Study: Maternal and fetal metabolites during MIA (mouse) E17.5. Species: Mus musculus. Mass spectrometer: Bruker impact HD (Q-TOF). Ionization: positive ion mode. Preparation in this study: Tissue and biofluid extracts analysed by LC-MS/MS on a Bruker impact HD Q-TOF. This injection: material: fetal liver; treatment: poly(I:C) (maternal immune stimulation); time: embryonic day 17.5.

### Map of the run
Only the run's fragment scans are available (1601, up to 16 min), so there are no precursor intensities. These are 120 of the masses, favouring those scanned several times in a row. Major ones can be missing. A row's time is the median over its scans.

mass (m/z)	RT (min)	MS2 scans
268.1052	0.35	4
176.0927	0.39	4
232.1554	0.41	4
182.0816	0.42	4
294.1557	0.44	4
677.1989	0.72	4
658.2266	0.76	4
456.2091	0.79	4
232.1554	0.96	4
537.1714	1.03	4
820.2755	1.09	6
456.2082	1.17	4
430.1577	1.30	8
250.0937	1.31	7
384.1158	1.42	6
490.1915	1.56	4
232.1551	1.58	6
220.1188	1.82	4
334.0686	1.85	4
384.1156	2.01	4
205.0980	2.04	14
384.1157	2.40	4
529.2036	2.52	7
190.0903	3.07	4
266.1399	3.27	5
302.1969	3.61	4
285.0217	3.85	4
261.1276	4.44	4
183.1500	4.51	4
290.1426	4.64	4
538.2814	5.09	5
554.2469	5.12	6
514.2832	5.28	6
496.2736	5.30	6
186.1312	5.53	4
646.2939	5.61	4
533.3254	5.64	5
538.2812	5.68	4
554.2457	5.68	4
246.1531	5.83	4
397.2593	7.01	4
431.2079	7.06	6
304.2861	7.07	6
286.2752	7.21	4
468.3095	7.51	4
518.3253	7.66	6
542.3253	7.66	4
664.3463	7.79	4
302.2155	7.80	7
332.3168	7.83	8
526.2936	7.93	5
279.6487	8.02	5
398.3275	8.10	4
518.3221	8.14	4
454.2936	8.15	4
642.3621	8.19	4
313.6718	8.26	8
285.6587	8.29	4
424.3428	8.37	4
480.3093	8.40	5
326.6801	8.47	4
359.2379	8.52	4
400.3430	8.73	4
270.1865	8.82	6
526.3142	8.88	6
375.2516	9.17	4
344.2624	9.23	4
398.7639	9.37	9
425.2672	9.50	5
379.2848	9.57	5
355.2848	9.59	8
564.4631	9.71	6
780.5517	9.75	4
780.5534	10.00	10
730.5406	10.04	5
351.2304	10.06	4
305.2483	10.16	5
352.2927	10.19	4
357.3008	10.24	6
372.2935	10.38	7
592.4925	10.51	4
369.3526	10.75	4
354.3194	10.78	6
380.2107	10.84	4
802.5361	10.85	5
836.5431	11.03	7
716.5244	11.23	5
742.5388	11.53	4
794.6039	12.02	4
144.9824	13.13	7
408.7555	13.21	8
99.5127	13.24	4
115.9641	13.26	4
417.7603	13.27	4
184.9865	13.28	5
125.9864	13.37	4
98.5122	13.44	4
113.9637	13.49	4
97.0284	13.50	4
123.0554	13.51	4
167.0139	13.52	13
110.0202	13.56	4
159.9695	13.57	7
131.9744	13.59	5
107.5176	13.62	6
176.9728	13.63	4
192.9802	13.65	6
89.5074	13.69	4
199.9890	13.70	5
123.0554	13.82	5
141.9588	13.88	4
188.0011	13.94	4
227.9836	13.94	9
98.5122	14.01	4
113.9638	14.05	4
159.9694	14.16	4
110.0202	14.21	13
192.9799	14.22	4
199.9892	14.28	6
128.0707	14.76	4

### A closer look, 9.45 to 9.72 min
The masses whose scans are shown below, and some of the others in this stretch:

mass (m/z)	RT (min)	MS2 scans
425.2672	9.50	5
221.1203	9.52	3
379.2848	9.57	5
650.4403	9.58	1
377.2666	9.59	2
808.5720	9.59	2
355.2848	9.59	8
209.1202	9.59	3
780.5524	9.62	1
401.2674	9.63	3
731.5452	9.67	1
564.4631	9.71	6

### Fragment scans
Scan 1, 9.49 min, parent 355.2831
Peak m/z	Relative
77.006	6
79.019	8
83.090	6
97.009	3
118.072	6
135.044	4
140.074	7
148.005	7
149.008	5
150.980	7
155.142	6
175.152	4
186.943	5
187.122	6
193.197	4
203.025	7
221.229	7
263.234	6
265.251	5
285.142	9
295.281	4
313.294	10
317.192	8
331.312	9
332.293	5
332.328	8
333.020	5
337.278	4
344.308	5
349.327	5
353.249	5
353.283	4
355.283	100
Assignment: Ion formula probably C21H39O4+. This scan alone may not settle the call.

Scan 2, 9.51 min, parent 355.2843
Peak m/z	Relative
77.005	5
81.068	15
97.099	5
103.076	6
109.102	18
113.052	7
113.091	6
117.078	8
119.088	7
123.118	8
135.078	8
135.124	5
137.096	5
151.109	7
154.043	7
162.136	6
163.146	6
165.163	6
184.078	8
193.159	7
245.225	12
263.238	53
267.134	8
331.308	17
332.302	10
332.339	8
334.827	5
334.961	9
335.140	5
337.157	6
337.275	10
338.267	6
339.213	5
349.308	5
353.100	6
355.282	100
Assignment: Assigned product ions: 337.275 C21H37O3+, 263.238 C18H31O+, 245.225 C18H29+, 109.102 C8H13+. A weak lead: MG 18:2, C21H38O4, [M+H]+.

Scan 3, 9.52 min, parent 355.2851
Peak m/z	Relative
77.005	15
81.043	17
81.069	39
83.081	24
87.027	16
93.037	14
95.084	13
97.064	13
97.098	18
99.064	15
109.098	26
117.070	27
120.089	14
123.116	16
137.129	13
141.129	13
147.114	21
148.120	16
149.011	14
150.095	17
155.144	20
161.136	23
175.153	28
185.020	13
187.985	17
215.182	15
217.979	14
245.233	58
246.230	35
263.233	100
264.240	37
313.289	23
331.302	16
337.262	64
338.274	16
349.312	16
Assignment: Low-mass fragments fit 155.144 C10H19O+, 141.129 C9H17O+, 123.116 C9H15+, 117.070 C9H9+.

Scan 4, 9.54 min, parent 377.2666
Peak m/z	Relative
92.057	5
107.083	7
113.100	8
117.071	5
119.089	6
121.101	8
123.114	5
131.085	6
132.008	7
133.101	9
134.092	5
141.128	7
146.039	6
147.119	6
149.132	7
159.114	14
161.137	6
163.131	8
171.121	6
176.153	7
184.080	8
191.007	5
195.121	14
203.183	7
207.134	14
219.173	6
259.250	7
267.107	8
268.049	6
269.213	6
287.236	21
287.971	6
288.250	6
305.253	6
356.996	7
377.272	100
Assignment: Elutes with scan 2, and together they fit one molecule, C21H38O4, as [M+H]+ there and [M+Na]+ here. From this scan alone: Low-mass fragments fit 133.101 C10H13+, 131.085 C10H11+, 117.071 C9H9+.

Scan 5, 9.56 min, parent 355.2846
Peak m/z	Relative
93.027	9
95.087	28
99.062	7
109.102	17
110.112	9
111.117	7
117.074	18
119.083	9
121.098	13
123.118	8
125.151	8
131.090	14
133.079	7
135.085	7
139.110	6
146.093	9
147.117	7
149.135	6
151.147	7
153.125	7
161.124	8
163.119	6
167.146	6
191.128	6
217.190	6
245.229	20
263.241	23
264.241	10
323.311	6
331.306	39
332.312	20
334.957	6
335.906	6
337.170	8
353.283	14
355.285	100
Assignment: Ion formula probably C21H39O4+.

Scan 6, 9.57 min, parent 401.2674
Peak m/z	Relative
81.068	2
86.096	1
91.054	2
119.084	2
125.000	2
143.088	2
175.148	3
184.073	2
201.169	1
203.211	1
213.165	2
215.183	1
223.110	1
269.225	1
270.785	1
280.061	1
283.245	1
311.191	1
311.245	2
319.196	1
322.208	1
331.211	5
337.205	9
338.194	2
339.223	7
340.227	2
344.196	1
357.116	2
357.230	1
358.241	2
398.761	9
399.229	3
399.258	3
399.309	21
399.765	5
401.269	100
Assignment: Composition C23H38NaO4+; not identified further. Another ion of the same compound would help confirm this.

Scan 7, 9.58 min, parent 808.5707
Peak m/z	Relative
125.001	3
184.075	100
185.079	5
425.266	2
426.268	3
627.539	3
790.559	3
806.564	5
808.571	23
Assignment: Likely formula C42H82NO11P ([M+H]+, ion C42H83NO11P+). (p = 0.85) Likely class: Glycerophospholipids.

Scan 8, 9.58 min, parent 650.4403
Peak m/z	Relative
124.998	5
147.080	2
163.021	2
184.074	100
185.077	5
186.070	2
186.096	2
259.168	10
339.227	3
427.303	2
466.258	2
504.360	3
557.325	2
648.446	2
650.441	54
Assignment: Assigned product ions: 259.168 C17H23O2+, 184.074 C5H15NO4P+. Composition C33H65NO9P+; not identified further. (p = 1.00)

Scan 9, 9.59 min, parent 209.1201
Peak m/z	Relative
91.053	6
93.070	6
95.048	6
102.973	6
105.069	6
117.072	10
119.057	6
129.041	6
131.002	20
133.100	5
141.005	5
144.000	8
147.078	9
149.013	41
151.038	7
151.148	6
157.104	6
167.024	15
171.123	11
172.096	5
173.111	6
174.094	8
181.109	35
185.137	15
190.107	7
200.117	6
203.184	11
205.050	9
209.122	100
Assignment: Not annotated.

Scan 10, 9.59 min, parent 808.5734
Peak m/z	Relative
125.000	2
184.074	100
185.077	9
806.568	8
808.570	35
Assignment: Likely formula C42H82NO11P ([M+H]+, ion C42H83NO11P+). (p = 0.86)

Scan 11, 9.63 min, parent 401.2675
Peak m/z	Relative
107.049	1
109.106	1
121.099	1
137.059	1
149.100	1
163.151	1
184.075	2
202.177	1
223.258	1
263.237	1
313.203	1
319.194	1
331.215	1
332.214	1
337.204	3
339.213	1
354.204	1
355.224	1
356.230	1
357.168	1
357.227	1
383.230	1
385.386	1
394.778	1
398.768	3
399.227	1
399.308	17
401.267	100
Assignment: Composition C23H38NaO4+; not identified further. Another ion of the same compound would help confirm this.

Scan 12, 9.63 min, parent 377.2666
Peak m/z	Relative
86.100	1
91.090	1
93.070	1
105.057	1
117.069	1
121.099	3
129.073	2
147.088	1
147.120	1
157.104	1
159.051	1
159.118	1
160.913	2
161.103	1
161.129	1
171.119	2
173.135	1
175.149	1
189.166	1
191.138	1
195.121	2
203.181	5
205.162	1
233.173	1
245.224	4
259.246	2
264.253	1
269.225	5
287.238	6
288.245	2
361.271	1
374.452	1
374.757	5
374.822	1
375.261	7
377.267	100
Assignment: Appears at about the same time as scan 2, and together they fit one molecule, C21H38O4, as [M+H]+ there and [M+Na]+ here. That would make the ion C21H38NaO4+.

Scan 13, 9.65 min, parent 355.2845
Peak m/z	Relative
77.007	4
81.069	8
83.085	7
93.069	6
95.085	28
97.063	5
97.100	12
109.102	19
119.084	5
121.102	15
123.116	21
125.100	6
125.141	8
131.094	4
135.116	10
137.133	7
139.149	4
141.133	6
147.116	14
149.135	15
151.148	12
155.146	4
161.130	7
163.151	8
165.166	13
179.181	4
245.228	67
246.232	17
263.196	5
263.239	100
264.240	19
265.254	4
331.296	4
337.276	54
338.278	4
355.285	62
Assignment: Level 3: C21H38O4 | [M+H]+ | MG 18:2 or isomer.

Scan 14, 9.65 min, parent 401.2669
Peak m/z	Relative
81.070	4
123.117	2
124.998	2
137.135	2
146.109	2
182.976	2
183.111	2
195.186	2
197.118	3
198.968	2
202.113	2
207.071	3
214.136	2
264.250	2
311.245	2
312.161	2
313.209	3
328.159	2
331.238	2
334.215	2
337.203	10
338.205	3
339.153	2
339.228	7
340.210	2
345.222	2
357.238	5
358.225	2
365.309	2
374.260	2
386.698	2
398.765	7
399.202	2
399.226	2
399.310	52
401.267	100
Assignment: Composition C23H38NaO4+; not identified further. Another ion of the same compound would help confirm this.

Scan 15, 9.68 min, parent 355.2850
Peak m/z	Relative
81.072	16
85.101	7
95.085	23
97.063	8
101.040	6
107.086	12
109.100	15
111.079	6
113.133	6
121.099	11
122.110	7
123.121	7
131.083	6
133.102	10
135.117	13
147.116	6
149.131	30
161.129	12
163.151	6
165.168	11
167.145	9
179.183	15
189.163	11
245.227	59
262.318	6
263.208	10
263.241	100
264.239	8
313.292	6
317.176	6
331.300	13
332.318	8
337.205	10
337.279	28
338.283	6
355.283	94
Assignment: Assigned ions: 245.227 C18H29+, 135.117 C10H15+, 109.100 C8H13+, 95.085 C7H11+. Composition C21H39O4+; not identified further.

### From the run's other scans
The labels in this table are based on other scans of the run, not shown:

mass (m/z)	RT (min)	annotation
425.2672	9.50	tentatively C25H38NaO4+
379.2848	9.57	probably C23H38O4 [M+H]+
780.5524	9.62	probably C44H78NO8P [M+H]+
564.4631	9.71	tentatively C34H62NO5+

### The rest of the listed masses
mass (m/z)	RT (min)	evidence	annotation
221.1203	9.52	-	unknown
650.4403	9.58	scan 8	C33H65NO9P+
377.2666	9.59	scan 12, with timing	probably [M+Na]+ of the molecule that gives 355.2848 (tentatively MG 18:2)
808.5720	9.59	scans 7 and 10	probably C42H82NO11P [M+H]+
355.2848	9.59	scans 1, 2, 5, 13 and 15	tentatively MG 18:2, C21H38O4 [M+H]+
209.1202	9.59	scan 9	unknown
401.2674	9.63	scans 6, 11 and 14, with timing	probably [M+Na]+ of the molecule that gives 379.2848 (C23H38O4)
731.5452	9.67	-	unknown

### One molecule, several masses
- At 9.57 min, 2 masses probably come from one molecule, C23H38O4: 379.2848 [M+H]+ and 401.2674 [M+Na]+.
- At 9.59 min, 2 masses probably come from one molecule, tentatively MG 18:2 (C21H38O4): 355.2848 [M+H]+ and 377.2666 [M+Na]+.